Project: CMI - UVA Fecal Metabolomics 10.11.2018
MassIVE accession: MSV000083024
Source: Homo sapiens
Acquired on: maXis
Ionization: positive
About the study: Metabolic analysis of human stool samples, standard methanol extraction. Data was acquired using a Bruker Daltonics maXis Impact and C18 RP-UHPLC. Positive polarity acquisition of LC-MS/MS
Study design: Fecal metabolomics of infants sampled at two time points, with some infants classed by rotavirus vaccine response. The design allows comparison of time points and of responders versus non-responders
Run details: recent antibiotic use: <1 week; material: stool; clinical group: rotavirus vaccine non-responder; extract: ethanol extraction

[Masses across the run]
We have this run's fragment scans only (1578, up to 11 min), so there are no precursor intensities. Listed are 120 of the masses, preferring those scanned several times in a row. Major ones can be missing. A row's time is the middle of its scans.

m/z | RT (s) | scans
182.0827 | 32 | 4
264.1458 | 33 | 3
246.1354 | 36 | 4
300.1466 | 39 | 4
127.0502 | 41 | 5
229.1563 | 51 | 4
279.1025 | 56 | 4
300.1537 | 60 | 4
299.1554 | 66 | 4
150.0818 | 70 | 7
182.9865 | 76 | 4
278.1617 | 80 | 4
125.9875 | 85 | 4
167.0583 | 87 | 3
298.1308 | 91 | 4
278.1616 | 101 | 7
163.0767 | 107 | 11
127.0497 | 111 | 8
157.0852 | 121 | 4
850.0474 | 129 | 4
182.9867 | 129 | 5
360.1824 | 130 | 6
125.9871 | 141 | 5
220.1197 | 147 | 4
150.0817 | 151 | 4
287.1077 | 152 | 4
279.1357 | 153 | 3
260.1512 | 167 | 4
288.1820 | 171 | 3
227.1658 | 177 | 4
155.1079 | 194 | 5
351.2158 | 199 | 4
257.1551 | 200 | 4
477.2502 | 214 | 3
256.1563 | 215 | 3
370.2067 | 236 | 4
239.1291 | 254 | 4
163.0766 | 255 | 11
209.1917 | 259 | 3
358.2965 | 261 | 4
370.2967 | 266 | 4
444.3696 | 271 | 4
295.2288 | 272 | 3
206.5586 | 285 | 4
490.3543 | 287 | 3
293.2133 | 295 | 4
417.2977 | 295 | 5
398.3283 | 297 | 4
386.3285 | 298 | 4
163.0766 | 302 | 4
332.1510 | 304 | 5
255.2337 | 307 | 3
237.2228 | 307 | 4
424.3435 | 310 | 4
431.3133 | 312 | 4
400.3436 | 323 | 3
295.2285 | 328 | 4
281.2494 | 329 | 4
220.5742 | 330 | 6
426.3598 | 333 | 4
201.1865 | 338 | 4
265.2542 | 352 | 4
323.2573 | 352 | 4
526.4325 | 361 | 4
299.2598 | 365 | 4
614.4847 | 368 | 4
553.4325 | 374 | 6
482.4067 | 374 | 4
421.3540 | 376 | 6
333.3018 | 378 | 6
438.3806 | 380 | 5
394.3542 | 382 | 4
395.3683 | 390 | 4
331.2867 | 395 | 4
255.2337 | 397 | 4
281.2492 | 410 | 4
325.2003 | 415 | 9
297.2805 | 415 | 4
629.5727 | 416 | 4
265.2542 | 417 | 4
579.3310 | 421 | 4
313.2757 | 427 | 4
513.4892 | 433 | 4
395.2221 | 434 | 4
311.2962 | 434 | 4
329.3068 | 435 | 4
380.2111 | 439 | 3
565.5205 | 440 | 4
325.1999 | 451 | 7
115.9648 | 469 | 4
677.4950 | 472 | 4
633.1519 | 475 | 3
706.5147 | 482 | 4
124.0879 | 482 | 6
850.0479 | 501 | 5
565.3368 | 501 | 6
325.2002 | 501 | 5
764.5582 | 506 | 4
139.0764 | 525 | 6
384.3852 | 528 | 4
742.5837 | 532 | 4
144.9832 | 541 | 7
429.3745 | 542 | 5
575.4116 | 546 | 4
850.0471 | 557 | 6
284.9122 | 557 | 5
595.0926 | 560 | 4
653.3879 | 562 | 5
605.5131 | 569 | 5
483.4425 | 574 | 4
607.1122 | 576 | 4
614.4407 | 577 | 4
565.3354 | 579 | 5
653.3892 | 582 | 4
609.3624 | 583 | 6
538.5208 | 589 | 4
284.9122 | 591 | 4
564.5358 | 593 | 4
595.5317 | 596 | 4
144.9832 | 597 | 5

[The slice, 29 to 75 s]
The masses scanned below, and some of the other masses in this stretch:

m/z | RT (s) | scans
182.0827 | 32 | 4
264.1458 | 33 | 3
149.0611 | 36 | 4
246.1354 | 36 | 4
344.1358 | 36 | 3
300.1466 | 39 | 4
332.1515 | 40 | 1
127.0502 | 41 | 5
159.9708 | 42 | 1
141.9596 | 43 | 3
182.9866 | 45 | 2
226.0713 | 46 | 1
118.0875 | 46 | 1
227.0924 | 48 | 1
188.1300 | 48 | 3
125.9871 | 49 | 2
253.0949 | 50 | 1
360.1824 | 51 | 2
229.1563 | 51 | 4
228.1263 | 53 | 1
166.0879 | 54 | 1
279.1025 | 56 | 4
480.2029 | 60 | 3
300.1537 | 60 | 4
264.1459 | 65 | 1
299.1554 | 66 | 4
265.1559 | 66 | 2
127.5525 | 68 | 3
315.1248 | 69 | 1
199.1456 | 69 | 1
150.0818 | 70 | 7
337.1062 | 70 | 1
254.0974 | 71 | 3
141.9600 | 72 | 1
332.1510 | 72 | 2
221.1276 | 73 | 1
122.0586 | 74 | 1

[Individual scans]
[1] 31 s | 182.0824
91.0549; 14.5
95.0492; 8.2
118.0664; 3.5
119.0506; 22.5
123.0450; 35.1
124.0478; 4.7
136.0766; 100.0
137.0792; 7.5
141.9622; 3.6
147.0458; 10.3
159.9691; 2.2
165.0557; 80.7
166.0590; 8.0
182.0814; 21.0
The ion is C9H12NO3+. Estimated probability 1.00. Likely class: Carboxylic acids and derivatives.
Fragment ions:
  91.0549: C7H7+
  95.0492: C6H7O+
  119.0506: C8H7O+
  123.0450: C7H7O2+
  136.0766: C8H10NO+
  147.0458: C9H7O2+
  165.0557: C9H9O3+
  182.0814: C9H12NO3+ precursor

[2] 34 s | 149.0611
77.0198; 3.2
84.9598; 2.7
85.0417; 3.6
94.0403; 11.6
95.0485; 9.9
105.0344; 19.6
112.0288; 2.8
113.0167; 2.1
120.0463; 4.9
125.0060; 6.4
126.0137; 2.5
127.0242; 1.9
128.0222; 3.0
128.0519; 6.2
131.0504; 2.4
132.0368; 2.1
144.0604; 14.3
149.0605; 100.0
Tentative composition C9H9O2+. May be an in-source fragment.

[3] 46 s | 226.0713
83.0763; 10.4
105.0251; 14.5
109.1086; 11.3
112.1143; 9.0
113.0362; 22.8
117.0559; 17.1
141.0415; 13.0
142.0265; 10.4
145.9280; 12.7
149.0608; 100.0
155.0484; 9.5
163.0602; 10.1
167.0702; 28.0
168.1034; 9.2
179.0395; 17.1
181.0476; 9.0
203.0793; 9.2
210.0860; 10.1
Tentative composition C8H13NNaO5+. Another ion of the same compound would help confirm this. Much of the strong signal is not assigned to this ion.

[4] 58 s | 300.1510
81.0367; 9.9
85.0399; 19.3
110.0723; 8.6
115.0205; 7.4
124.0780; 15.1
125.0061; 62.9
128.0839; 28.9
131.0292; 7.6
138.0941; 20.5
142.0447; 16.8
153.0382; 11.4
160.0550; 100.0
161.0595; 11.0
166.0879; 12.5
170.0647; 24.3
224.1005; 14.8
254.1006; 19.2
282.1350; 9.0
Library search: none. No confident formula. Low-mass fragments fit 85.0399 C3H5N2O+.

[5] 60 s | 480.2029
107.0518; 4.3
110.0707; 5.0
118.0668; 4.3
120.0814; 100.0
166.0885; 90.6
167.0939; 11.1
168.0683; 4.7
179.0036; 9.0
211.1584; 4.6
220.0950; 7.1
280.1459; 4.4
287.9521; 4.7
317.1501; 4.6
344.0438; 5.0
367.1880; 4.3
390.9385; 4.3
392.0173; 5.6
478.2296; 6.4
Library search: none. No confident formula. Low-mass fragments fit 166.0885 C9H12NO2+, 120.0814 C8H10N+.

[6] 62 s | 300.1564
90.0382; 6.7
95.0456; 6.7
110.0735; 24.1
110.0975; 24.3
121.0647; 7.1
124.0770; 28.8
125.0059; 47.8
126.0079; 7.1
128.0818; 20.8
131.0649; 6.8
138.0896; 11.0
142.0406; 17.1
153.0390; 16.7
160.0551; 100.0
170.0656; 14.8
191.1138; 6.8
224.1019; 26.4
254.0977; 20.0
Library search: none. No confident formula. Low-mass fragments fit 124.0770 C7H10NO+, 110.0975 C7H12N+.

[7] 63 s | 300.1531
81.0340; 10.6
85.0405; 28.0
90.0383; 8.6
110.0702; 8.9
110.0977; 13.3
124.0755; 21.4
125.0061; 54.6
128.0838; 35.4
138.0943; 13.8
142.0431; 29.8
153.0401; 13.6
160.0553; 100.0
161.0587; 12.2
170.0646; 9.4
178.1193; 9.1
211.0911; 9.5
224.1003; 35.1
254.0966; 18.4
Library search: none. No confident formula. Low-mass fragments fit 110.0977 C7H12N+, 85.0405 C3H5N2O+.

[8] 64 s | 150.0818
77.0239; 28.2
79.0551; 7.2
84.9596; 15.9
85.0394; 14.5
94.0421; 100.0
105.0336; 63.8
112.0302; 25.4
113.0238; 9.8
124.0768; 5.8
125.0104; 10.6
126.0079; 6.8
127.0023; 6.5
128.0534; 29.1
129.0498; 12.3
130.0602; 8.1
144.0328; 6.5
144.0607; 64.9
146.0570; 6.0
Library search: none. No confident formula.

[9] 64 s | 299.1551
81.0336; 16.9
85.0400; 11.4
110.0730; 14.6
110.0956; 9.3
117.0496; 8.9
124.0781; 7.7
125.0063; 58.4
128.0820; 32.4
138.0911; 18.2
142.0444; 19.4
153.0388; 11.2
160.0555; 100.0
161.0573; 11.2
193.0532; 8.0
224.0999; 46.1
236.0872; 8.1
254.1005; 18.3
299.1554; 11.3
Likely formula C13H22N4O2S ([M+H]+, ion C13H23N4O2S+). Estimated probability 0.89. Likely class: Organonitrogen compounds.
Fragment ions:
  81.0336: C5H5O+
  85.0400: C3H5N2O+
  117.0496: C4H9N2S+
  125.0063: C6H5OS+
  128.0820: C5H10N3O+
  138.0911: C6H10N4+•
  142.0444: C5H8N3S+
  153.0388: C8H9OS+
  160.0555: C5H10N3OS+
  224.0999: C11H16N2OS+•
  236.0872: C11H14N3OS+
  299.1554: C13H23N4O2S+ precursor

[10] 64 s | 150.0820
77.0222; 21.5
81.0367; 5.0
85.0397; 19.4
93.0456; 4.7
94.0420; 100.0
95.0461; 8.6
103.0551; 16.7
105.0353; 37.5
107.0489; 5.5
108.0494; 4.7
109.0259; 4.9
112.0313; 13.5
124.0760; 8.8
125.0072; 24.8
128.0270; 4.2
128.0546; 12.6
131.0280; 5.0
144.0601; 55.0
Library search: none. No confident formula.

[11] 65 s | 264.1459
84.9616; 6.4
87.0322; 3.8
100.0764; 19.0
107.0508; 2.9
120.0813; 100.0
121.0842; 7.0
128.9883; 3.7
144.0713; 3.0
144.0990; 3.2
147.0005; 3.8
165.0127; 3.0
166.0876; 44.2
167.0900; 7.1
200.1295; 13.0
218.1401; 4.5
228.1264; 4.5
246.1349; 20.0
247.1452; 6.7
Likely formula C11H21NO6 ([M+H]+, ion C11H22NO6+). Estimated probability 0.82. Likely class: Carboxylic acids and derivatives.
Fragment ions:
  100.0764: C5H10NO+
  120.0813: C8H10N+
  166.0876: C9H12NO2+
  200.1295: C10H18NO3+
  218.1401: C10H20NO4+
  246.1349: C11H20NO5+

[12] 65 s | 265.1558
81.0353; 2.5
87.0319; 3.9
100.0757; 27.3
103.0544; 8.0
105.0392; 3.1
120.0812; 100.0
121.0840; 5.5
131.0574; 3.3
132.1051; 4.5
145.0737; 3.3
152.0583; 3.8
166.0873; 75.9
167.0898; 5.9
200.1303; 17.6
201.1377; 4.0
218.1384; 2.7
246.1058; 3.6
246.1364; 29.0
[M+H]+ of C14H20N2O3; a weak lead is 2-(5-aminopentanoylamino)-3-phenylpropanoic acid, NCCCCC(=O)NC(Cc1ccccc1)C(=O)O or something close to it. Estimated probability 0.51. Likely class: Carboxylic acids and derivatives.
Structure candidates for C14H20N2O3 [M+H]+, most likely first:
  23% 2-(5-aminopentanoylamino)-3-phenylpropanoic acid, NCCCCC(=O)NC(Cc1ccccc1)C(=O)O
  11% 2-(4-aminopentanoylamino)-3-phenylpropanoic acid, CC(N)CCC(=O)NC(Cc1ccccc1)C(=O)O
  4% 2-[(4-amino-2-methylbutanoyl)amino]-3-phenylpropanoic acid, CC(CCN)C(=O)NC(Cc1ccccc1)C(=O)O
  62% other
Fragment ions:
  100.0757: C5H10NO+
  103.0544: C8H7+
  120.0812: C8H10N+
  166.0873: C9H12NO2+
  200.1303: C10H18NO3+
  246.1364: C14H18N2O2+•

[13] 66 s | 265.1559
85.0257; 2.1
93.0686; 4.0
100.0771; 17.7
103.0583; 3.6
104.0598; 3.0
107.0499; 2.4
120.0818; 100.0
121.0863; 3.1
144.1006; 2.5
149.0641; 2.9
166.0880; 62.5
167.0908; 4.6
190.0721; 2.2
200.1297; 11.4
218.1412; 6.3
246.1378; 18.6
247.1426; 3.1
[M+H]+ of C14H20N2O3; a weak lead is 2-(5-aminopentanoylamino)-3-phenylpropanoic acid, NCCCCC(=O)NC(Cc1ccccc1)C(=O)O or something close to it. Estimated probability 0.51. Likely class: Carboxylic acids and derivatives.
Structure candidates for C14H20N2O3 [M+H]+, most likely first:
  24% 2-(5-aminopentanoylamino)-3-phenylpropanoic acid, NCCCCC(=O)NC(Cc1ccccc1)C(=O)O
  11% 2-(4-aminopentanoylamino)-3-phenylpropanoic acid, CC(N)CCC(=O)NC(Cc1ccccc1)C(=O)O
  4% 2-[(4-amino-2-methylbutanoyl)amino]-3-phenylpropanoic acid, CC(CCN)C(=O)NC(Cc1ccccc1)C(=O)O
  61% other
Fragment ions:
  100.0771: C5H10NO+
  120.0818: C8H10N+
  166.0880: C9H12NO2+
  200.1297: C10H18NO3+
  246.1378: C14H18N2O2+•

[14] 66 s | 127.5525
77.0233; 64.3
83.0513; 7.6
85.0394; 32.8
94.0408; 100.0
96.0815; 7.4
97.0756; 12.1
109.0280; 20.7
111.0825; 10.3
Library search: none. No confident formula.

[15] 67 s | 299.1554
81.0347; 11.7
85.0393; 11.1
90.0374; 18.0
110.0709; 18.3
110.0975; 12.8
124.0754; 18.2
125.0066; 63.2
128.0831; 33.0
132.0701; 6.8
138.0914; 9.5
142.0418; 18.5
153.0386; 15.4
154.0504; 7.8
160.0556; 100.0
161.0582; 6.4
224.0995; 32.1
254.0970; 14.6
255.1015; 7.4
Likely formula C13H22N4O2S ([M+H]+, ion C13H23N4O2S+). Estimated probability 0.89. Likely class: Organonitrogen compounds.
Fragment ions:
  81.0347: C5H5O+
  85.0393: C3H5N2O+
  90.0374: C3H8NS+
  110.0975: C7H12N+
  125.0066: C6H5OS+
  128.0831: C5H10N3O+
  138.0914: C8H12NO+
  153.0386: C8H9OS+
  160.0556: C5H10N3OS+
  224.0995: C11H16N2OS+•
  254.0970: C11H16N3O2S+

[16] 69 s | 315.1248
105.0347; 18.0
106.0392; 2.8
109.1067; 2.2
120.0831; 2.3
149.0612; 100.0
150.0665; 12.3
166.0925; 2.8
[M+H]+ of C18H18O5; best candidate, uncertain: Diethylene glycol dibenzoate, O=C(OCCOCCOC(=O)c1ccccc1)c1ccccc1. A better scan would help confirm this. Estimated probability 0.52.
Structure candidates for C18H18O5 [M+H]+, most likely first:
  52% Diethylene glycol dibenzoate, O=C(OCCOCCOC(=O)c1ccccc1)c1ccccc1
  48% other
Fragment ions:
  105.0347: C7H5O+
  149.0612: C9H9O2+

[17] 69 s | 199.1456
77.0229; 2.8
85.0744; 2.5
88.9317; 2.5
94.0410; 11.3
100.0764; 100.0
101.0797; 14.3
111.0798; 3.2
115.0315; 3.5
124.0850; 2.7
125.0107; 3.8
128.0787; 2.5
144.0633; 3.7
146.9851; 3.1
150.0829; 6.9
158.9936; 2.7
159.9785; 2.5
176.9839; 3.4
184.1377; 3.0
Tentative composition C10H19N2O2+. Estimated probability 0.79.
Fragment ions:
  94.0410: C6H6O+•
  100.0764: C5H10NO+

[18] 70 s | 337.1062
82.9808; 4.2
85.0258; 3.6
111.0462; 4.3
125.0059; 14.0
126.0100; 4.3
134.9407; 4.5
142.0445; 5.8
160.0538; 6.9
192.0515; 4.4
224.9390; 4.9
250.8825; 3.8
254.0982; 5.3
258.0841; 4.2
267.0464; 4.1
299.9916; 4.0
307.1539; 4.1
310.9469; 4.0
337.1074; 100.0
Tentative composition C18H18NaO5+. Another ion of the same compound would help confirm this.

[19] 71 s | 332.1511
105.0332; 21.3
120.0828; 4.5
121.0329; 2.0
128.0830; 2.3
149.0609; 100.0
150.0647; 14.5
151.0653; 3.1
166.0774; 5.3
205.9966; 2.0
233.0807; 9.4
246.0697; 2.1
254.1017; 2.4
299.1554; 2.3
[M+NH4]+ of C18H18O5: Diethylene glycol dibenzoate, O=C(OCCOCCOC(=O)c1ccccc1)c1ccccc1. Estimated probability 0.91. Likely class: Benzene and substituted derivatives. A better scan would help confirm this.
Structure candidates for C18H18O5 [M+NH4]+, most likely first:
  91% Diethylene glycol dibenzoate, O=C(OCCOCCOC(=O)c1ccccc1)c1ccccc1
  9% other
Fragment ions:
  105.0332: C7H5O+ benzoyl
  149.0609: C9H9O2+

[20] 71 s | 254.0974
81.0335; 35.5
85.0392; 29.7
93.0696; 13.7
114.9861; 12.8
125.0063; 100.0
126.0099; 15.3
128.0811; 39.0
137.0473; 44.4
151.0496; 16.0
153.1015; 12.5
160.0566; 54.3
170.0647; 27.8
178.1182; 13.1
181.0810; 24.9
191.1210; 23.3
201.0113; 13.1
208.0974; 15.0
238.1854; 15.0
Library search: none. Tentative formulas, best first: C11H16N3O2S+ 0.35. Low-mass fragments fit 85.0392 C3H5N2O+.

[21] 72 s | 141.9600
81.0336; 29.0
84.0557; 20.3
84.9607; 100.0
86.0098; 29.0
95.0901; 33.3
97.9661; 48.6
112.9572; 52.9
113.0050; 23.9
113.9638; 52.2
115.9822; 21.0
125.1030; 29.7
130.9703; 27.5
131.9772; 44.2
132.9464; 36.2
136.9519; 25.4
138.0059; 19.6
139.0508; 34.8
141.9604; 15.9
Tentative composition C4NO3S+. Another ion of the same compound would help confirm this. Much of the strong signal is not assigned to this ion.

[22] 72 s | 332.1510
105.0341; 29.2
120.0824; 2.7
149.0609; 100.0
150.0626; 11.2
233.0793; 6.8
[M+NH4]+ of C18H18O5: Diethylene glycol dibenzoate, O=C(OCCOCCOC(=O)c1ccccc1)c1ccccc1. Estimated probability 0.91. Likely class: Benzene and substituted derivatives. A better scan would help confirm this.
Structure candidates for C18H18O5 [M+NH4]+, most likely first:
  91% Diethylene glycol dibenzoate, O=C(OCCOCCOC(=O)c1ccccc1)c1ccccc1
  9% other
Fragment ions:
  105.0341: C7H5O+ benzoyl
  149.0609: C9H9O2+

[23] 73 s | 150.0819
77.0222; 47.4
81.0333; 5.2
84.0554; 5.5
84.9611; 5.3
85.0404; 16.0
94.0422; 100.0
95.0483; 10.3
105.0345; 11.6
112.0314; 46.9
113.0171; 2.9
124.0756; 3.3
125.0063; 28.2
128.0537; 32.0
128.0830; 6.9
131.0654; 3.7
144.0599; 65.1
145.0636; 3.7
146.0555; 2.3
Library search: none. No confident formula.

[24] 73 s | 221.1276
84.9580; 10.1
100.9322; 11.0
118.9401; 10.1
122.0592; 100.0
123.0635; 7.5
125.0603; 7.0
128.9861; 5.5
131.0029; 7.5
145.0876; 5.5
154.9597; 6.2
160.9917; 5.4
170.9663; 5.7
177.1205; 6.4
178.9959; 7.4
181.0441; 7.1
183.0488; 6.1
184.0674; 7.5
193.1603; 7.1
The ion is C10H18N2NaO2+. A better scan would help confirm this. Estimated probability 0.96.
Fragment ions:
  122.0592: C5H9NNaO+
  125.0603: C7H9O2+

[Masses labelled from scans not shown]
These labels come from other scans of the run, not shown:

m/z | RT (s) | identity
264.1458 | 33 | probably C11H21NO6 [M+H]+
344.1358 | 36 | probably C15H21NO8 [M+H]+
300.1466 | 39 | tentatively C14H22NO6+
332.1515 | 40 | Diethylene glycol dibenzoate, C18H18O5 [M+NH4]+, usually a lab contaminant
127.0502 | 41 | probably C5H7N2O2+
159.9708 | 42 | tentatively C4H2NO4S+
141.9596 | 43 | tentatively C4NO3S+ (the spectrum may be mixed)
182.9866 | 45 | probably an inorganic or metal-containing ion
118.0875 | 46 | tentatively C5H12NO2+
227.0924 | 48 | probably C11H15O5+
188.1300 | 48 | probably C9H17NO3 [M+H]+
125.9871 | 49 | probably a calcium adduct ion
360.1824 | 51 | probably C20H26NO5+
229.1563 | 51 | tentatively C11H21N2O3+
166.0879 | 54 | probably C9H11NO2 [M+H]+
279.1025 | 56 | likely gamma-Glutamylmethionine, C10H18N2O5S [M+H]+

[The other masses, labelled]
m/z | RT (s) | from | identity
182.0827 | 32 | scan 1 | C9H12NO3+
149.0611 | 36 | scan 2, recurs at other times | tentatively C9H9O2+ (perhaps background, or a peak's tail)
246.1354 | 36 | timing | probably [M+H-H2O]+ of the molecule that gives 264.1458 (C11H21NO6)
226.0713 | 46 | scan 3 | tentatively C8H13NNaO5+ (the spectrum may be mixed)
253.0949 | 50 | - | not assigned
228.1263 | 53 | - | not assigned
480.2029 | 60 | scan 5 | not assigned
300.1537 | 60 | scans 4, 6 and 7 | not assigned
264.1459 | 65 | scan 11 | probably C11H21NO6 [M+H]+
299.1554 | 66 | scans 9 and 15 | probably C13H22N4O2S [M+H]+
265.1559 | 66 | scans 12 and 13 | tentatively 2-(5-aminopentanoylamino)-3-phenylpropanoic acid or an isomer, C14H20N2O3 [M+H]+
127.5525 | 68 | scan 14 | not assigned
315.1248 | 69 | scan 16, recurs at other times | tentatively Diethylene glycol dibenzoate, C18H18O5 [M+H]+, usually a lab contaminant (perhaps background, or a peak's tail)
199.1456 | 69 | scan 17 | tentatively C10H19N2O2+
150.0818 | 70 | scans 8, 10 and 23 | not assigned
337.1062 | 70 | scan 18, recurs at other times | tentatively C18H18NaO5+ (perhaps background, or a peak's tail)
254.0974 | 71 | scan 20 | not assigned
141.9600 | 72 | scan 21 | tentatively C4NO3S+ (the spectrum may be mixed)
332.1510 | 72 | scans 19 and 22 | likely Diethylene glycol dibenzoate, C18H18O5 [M+NH4]+, usually a lab contaminant
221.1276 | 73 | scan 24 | probably C10H18N2NaO2+
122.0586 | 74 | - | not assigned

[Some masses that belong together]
- At 33 s, 2 masses probably come from one molecule, C11H21NO6: 264.1458 [M+H]+ and 246.1354 [M+H-H2O]+.